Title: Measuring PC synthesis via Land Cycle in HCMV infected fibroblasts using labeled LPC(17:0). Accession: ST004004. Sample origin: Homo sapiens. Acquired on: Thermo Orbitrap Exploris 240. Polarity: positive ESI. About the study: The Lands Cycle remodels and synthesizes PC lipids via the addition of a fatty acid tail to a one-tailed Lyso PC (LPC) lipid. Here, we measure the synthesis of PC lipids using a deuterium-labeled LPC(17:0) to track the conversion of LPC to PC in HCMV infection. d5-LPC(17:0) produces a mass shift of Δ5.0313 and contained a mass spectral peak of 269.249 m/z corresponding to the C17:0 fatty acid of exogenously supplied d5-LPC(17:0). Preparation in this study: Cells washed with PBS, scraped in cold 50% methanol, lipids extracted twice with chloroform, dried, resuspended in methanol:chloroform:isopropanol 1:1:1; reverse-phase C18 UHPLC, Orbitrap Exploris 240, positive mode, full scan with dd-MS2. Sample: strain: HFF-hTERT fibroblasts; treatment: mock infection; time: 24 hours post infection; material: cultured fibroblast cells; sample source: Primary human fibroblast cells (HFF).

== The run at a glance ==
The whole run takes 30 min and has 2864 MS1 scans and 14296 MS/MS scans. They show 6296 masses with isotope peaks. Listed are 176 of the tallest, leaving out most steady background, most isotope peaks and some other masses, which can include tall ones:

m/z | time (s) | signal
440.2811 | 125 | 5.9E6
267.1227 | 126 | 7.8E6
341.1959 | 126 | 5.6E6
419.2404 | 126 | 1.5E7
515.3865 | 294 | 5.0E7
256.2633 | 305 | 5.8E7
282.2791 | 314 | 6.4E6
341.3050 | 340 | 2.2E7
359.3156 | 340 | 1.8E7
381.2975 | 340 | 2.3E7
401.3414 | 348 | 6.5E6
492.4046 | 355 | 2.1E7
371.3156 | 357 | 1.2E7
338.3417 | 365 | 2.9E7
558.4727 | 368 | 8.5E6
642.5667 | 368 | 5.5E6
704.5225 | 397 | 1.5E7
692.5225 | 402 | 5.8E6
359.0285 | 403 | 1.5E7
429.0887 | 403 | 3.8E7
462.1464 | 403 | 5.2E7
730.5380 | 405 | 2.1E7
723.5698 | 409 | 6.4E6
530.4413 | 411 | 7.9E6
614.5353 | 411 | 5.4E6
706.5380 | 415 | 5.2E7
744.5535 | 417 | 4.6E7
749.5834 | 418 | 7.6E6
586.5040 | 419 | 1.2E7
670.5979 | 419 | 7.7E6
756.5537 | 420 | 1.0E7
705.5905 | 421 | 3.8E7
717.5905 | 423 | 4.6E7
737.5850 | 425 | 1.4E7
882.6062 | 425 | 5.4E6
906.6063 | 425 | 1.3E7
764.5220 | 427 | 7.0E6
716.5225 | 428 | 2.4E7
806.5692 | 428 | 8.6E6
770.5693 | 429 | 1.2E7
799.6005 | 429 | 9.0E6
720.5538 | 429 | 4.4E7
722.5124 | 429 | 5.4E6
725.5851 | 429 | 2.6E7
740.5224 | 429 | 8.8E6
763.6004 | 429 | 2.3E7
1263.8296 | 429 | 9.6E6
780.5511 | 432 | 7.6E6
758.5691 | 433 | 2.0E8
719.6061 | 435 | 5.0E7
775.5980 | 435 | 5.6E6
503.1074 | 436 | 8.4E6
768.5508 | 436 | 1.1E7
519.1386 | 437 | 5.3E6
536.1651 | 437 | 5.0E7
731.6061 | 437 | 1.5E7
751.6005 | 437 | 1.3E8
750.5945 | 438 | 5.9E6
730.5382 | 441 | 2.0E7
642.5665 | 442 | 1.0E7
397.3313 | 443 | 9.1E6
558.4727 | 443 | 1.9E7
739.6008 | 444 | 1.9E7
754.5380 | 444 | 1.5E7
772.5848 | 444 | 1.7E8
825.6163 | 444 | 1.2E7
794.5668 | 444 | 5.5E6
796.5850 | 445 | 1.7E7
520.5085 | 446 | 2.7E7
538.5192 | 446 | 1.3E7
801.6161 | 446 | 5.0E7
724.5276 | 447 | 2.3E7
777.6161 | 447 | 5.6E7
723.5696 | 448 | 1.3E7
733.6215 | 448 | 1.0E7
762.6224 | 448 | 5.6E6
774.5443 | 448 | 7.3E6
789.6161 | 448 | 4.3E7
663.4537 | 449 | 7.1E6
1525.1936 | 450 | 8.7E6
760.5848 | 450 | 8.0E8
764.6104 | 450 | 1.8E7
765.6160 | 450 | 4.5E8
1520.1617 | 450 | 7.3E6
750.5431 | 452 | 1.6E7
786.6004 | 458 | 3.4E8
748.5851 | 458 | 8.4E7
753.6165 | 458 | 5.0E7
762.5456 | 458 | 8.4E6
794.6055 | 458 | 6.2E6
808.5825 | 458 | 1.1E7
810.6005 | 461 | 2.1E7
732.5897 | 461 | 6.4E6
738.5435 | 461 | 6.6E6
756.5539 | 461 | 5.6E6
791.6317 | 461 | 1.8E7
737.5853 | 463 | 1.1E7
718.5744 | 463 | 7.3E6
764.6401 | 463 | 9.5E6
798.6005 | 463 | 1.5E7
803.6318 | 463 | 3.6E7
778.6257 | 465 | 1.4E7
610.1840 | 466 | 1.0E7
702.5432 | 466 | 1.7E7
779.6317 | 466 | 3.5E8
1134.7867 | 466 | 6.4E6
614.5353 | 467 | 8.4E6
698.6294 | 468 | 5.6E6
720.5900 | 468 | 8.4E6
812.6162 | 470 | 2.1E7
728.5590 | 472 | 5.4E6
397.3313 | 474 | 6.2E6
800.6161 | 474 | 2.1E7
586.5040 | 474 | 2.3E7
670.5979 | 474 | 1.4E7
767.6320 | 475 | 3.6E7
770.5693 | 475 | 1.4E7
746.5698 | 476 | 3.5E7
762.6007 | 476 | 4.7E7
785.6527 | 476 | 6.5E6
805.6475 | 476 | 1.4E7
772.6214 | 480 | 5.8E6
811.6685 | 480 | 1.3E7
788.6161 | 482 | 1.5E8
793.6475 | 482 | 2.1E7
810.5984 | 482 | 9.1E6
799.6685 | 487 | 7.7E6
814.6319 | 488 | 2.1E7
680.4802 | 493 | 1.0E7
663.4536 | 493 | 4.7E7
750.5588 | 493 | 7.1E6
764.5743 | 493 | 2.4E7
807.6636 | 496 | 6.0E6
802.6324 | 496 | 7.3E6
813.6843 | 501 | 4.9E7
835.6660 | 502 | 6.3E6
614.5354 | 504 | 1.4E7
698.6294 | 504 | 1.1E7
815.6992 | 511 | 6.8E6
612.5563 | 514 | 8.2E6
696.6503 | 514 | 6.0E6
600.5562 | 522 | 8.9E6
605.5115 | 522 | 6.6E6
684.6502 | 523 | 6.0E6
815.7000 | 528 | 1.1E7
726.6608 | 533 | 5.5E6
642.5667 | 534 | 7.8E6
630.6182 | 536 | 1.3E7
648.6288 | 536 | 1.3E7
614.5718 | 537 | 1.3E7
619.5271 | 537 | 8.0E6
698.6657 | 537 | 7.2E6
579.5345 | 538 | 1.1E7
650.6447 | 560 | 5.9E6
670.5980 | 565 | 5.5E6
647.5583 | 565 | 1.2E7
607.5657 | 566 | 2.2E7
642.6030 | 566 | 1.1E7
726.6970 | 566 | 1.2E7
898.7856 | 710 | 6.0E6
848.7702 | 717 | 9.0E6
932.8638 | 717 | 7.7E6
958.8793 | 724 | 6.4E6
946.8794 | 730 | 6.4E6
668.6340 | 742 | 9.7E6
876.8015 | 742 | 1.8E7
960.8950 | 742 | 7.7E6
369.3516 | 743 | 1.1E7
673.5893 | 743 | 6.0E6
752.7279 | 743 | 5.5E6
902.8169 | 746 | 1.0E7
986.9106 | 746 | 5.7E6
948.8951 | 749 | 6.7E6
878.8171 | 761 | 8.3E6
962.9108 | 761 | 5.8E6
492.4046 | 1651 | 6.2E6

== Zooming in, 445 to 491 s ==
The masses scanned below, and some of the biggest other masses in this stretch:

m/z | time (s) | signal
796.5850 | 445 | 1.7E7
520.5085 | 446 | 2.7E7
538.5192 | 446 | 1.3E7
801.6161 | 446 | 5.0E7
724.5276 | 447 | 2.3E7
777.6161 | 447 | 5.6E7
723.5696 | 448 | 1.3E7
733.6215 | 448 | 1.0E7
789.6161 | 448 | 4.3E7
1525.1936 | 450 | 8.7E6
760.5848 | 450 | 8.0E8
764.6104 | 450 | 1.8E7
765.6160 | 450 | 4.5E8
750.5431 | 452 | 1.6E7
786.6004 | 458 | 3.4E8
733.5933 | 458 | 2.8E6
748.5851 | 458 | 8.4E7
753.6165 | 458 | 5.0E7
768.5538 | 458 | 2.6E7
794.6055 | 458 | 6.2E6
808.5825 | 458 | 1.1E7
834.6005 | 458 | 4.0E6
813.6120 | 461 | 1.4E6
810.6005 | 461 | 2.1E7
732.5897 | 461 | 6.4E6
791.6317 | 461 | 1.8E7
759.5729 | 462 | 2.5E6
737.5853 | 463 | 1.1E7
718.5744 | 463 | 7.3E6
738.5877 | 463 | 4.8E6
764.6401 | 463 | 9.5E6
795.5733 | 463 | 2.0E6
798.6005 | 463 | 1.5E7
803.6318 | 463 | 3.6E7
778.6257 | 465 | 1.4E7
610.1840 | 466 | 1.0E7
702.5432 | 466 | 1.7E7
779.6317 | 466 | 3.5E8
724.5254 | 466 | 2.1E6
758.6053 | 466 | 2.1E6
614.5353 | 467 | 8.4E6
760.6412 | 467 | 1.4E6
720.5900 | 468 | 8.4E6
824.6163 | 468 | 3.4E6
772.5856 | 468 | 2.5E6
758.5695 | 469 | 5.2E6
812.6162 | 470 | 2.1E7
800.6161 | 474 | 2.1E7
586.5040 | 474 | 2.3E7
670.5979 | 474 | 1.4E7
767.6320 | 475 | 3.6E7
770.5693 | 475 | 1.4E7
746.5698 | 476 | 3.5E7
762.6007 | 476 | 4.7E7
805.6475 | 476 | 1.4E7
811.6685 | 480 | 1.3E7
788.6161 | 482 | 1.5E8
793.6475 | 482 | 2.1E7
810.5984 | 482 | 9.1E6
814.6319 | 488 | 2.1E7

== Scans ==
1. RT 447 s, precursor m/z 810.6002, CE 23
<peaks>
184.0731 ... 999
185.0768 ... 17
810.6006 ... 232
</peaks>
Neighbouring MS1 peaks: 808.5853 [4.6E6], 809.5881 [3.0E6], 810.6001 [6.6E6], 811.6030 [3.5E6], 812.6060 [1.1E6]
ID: C46H85NO8P+; most likely C46H84NO8P as [M+H]+. No structure assigned. Class: Glycerophospholipids.
Peaks:
  184.0731 C5H15NO4P+
  810.6006 C46H85NO8P+ (precursor)

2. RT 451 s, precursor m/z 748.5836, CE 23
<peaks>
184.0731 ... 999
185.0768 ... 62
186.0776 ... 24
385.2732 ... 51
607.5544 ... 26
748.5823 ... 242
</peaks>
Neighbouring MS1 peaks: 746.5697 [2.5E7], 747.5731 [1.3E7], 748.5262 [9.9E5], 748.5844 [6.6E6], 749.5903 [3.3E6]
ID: phosphatidylcholine; PC 33:0; C41H82NO8P; [M+H]+.
Peaks:
  184.0731 C5H15NO4P+
  385.2732 C25H37O3+
  748.5823 C41H83NO8P+ (precursor)

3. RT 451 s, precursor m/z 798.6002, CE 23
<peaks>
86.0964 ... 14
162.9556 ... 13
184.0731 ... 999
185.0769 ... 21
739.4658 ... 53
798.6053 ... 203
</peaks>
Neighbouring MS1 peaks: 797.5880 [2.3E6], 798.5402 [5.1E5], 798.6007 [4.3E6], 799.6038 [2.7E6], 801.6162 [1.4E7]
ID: Composition C45H85NO8P+; not identified further. Class: Glycerophospholipids.
Peaks:
  184.0731 C5H15NO4P+
  798.6053 C45H85NO8P+ (precursor)

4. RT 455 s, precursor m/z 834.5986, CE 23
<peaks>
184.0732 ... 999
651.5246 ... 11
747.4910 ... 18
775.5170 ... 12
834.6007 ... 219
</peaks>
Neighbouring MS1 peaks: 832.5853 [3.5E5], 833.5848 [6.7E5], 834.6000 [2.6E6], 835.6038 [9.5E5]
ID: C48H85NO8P+; most likely C48H84NO8P as [M+H]+. No structure assigned.
Peaks:
  184.0732 C5H15NO4P+
  834.6007 C48H85NO8P+ (precursor)

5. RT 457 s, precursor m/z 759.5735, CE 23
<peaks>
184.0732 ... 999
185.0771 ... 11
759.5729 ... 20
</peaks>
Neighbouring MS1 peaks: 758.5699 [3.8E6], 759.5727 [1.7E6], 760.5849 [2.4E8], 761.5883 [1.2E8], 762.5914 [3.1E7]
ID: Lipid PC 34:2 (C42H80NO8P, [M+H]+); chains and positions are not fixed. The selected precursor is its M+1 isotope peak.

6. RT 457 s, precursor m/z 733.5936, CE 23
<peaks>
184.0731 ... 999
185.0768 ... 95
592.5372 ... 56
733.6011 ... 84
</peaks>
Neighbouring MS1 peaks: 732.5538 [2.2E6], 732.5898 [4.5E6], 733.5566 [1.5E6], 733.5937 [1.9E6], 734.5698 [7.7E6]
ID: Lipid PC O-33:1 (C41H82NO7P, [M+H]+); chains and positions are not fixed. The selected precursor is its M+1 isotope peak. The spectrum may be mixed.

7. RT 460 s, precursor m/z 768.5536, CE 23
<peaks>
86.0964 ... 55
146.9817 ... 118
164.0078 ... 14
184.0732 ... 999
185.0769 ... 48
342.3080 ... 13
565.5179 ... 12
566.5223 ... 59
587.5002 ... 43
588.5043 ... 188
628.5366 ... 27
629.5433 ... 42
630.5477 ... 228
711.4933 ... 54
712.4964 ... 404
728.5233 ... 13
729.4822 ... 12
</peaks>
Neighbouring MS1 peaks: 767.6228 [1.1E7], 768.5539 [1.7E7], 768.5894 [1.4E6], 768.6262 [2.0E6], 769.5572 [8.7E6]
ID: C43H79NO8P+; most likely C43H78NO8P as [M+H]+. No structure assigned. Class: Glycerophospholipids.
Peaks:
  86.0964 C5H12N+
  184.0732 C5H15NO4P+

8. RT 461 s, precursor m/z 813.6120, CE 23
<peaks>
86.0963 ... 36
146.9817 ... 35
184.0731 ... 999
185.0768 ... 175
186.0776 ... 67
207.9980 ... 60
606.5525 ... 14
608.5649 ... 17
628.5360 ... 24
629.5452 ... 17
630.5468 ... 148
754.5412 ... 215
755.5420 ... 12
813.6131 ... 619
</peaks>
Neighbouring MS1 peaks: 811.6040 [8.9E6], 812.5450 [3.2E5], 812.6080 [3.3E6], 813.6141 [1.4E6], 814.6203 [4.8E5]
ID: Best ion formula, uncertain: C45H86N2O8P+.
Peaks:
  184.0731 C5H15NO4P+
  630.5468 C40H72NO4+
  813.6131 C45H86N2O8P+ (precursor)

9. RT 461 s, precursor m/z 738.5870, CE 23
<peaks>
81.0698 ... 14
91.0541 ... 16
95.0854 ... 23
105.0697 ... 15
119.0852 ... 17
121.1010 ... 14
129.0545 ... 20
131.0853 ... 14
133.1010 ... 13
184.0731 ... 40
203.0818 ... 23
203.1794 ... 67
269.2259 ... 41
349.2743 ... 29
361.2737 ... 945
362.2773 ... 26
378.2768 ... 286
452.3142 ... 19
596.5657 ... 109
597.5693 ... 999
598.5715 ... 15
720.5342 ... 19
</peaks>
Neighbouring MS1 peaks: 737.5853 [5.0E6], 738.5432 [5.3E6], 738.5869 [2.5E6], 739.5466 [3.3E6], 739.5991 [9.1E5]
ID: Best ion formula, uncertain: C41H81NNaO8+. Another ion of the same compound would help confirm this. The spectrum may be mixed.
Peaks:
  203.1794 C15H23+
  269.2259 C20H29+
  361.2737 C23H37O3+

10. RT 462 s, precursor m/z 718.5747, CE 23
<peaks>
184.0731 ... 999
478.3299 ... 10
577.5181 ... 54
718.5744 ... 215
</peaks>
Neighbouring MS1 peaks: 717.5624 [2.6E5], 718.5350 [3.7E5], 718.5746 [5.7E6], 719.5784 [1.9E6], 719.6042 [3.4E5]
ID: Lipid PC O-32:1 (C40H80NO7P, [M+H]+); chains and positions are not fixed.
Peaks:
  184.0731 C5H15NO4P+
  577.5181 C37H69O4+
  718.5744 C40H81NO7P+ (precursor)

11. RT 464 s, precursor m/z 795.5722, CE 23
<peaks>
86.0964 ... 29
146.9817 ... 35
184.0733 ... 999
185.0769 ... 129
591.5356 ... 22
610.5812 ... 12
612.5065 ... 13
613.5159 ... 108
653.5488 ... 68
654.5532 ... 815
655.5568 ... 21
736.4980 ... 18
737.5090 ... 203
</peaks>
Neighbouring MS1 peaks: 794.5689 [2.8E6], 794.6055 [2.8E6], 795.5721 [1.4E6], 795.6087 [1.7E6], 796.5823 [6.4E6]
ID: Composition C45H81NO8P+; not identified further. The selected precursor is its M+1 isotope peak. The spectrum may be mixed.

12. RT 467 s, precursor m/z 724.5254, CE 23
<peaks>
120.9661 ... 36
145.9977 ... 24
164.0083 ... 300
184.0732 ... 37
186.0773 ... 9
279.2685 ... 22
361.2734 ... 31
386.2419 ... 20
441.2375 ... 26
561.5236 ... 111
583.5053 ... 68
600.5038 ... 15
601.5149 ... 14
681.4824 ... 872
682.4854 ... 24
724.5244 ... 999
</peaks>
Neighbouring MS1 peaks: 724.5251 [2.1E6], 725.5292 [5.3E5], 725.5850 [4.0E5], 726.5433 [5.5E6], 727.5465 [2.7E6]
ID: C39H76NNaO7P+; most likely C39H76NO7P as [M+Na]+. No structure assigned. Class: Glycerophospholipids.
Peaks:
  164.0083 C2H8NNaO4P+
  561.5236 C37H69O3+
  583.5053 C37H68NaO3+
  681.4824 C37H71NaO7P+ loss of C2H5N
  724.5244 C39H76NNaO7P+ (precursor)

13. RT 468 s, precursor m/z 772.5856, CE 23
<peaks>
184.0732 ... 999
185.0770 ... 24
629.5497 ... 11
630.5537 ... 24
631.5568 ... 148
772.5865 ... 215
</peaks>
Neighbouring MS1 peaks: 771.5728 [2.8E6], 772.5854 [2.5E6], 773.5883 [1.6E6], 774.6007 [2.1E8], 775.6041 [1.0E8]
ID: Composition C43H83NO8P+; not identified further. Class: Glycerophospholipids.
Peaks:
  184.0732 C5H15NO4P+
  772.5865 C43H83NO8P+ (precursor)

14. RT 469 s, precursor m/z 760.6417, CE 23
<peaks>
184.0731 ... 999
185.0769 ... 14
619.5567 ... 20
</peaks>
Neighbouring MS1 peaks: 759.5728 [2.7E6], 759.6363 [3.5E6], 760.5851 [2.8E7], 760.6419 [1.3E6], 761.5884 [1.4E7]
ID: Lipid SM 38:1;O2 (C43H87N2O6P, [M+H]+); chains and positions are not fixed. The selected precursor is its M+1 isotope peak. The spectrum may be mixed.

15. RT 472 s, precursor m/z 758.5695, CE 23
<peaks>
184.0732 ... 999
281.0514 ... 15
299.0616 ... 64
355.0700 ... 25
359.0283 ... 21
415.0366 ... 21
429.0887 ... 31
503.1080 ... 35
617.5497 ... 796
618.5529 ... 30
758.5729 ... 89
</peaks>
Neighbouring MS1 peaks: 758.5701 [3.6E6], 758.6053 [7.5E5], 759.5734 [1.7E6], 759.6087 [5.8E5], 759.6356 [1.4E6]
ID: Composition C42H81NO8P+; not identified further. Class: Glycerophospholipids.
Peaks:
  184.0732 C5H15NO4P+
  617.5497 C40H73O4+
  758.5729 C42H81NO8P+ (precursor)

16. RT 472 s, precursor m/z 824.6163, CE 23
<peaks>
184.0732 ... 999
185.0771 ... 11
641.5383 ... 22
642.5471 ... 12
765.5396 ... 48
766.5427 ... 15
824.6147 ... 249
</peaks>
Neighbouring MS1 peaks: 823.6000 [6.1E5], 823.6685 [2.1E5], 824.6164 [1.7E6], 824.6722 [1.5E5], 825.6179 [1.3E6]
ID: C47H87NO8P+; most likely C47H86NO8P as [M+H]+. No structure assigned. Class: Glycerophospholipids.
Peaks:
  184.0732 C5H15NO4P+
  824.6147 C47H87NO8P+ (precursor)

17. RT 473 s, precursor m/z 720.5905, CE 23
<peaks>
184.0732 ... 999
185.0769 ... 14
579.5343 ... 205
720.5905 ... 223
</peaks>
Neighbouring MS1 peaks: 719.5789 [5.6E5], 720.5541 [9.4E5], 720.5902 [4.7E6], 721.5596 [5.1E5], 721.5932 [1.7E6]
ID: Lipid PC O-32:0 (C40H82NO7P, [M+H]+); chains and positions are not fixed.
Peaks:
  184.0732 C5H15NO4P+
  579.5343 C37H71O4+
  720.5905 C40H83NO7P+ (precursor)

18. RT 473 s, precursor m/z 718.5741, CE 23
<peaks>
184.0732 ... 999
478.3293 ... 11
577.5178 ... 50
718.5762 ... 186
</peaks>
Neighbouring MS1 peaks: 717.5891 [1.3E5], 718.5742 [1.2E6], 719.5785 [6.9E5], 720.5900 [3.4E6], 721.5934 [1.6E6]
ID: Lipid PC O-32:1 (C40H80NO7P, [M+H]+); chains and positions are not fixed.
Peaks:
  184.0732 C5H15NO4P+
  577.5178 C37H69O4+
  718.5762 C40H81NO7P+ (precursor)

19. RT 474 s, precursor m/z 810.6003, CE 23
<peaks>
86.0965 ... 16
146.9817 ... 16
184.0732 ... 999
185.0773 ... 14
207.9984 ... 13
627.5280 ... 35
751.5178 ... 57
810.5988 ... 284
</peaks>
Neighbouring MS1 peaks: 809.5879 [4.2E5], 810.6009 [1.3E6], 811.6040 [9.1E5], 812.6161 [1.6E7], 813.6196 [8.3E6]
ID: PC 38:4, C46H84NO8P, [M+H]+; phosphatidylcholine by its class-specific fragments.
Peaks:
  184.0732 C5H15NO4P+
  810.5988 C46H85NO8P+ (precursor)

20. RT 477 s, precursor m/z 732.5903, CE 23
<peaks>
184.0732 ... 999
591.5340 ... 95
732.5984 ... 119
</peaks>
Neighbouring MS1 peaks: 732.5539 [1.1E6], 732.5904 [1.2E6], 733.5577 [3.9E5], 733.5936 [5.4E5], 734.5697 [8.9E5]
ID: Lipid PC O-33:1 (C41H82NO7P, [M+H]+); chains and positions are not fixed.
Peaks:
  184.0732 C5H15NO4P+
  591.5340 C38H71O4+
  732.5984 C41H83NO7P+ (precursor)

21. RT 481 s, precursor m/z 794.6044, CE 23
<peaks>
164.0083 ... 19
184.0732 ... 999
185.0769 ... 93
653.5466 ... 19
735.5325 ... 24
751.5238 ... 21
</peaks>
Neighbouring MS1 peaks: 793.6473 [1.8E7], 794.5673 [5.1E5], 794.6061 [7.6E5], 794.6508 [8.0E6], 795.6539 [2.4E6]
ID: Composition C44H86NNaO7P+; not identified further. Class: Glycerophospholipids. Another ion of the same compound would help confirm this.

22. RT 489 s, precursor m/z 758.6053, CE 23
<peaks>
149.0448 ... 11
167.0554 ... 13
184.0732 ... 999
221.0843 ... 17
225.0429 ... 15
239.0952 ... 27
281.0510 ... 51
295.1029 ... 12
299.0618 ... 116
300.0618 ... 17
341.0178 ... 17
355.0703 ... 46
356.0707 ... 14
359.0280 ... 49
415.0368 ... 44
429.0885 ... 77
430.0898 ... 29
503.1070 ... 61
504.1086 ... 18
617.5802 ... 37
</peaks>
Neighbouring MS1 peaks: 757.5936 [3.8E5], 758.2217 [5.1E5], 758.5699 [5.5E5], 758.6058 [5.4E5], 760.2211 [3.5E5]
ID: Best ion formula, uncertain: C43H85NO7P+.
Peaks:
  184.0732 C5H15NO4P+

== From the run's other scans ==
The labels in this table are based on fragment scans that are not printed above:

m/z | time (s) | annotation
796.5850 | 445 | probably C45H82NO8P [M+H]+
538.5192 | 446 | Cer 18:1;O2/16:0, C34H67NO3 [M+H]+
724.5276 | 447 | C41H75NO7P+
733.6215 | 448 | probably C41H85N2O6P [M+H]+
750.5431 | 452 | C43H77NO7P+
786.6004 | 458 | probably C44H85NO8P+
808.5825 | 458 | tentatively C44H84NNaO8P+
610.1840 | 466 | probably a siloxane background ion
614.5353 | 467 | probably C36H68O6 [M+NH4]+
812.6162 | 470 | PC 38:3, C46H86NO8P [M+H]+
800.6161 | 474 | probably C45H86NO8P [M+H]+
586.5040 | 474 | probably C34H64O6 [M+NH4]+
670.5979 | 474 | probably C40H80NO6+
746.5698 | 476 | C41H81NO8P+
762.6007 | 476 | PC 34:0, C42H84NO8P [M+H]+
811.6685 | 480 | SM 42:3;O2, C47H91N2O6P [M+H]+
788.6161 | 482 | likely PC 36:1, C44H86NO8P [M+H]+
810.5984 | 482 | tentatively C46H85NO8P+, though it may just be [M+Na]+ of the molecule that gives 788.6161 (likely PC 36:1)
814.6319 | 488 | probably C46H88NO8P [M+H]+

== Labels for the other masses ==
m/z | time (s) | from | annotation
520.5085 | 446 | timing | probably [M+H-H2O]+ of the molecule that gives 538.5192 (Cer 18:1;O2/16:0)
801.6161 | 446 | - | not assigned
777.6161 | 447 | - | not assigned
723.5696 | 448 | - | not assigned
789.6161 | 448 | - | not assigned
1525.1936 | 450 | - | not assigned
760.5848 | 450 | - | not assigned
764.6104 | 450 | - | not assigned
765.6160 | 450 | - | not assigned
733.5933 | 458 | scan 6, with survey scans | probably an isotope peak of 732.5897
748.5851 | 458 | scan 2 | PC 33:0, C41H82NO8P [M+H]+
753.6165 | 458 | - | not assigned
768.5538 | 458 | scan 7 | probably C43H78NO8P [M+H]+
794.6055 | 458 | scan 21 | probably C44H86NNaO7P+
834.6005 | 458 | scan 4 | probably C48H84NO8P [M+H]+
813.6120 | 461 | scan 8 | tentatively C45H86N2O8P+
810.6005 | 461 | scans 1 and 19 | PC 38:4, C46H84NO8P [M+H]+
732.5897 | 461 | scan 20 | PC O-33:1, C41H82NO7P [M+H]+
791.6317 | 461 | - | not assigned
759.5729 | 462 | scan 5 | perhaps an isotope peak of C42H81NO8P+
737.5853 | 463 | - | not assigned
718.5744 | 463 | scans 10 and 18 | PC O-32:1, C40H80NO7P [M+H]+
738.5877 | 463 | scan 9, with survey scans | probably an isotope peak of 737.5853, and not the ion that its scan alone suggests
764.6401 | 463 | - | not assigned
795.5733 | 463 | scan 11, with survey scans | probably an isotope peak of 794.5692
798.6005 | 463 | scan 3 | C45H85NO8P+
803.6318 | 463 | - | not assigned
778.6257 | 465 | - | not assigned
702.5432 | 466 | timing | probably [M+H]+ of the molecule that gives 724.5254 (C39H76NO7P)
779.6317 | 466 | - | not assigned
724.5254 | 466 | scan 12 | probably C39H76NO7P [M+Na]+
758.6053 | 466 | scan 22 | tentatively C43H85NO7P+
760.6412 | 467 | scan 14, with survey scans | probably an isotope peak of 759.6363
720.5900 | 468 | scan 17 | PC O-32:0, C40H82NO7P [M+H]+
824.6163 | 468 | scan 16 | probably C47H86NO8P [M+H]+
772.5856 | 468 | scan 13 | C43H83NO8P+
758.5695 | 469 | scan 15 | C42H81NO8P+
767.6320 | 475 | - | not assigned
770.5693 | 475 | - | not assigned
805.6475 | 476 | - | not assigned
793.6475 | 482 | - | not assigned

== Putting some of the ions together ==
- At 446 s, 2 masses probably come from one molecule, Cer 18:1;O2/16:0 (C34H67NO3): 538.5192 [M+H]+ and 520.5085 [M+H-H2O]+.
- At 466 s, 2 masses probably come from one molecule, C39H76NO7P: 724.5254 [M+Na]+ and 702.5432 [M+H]+.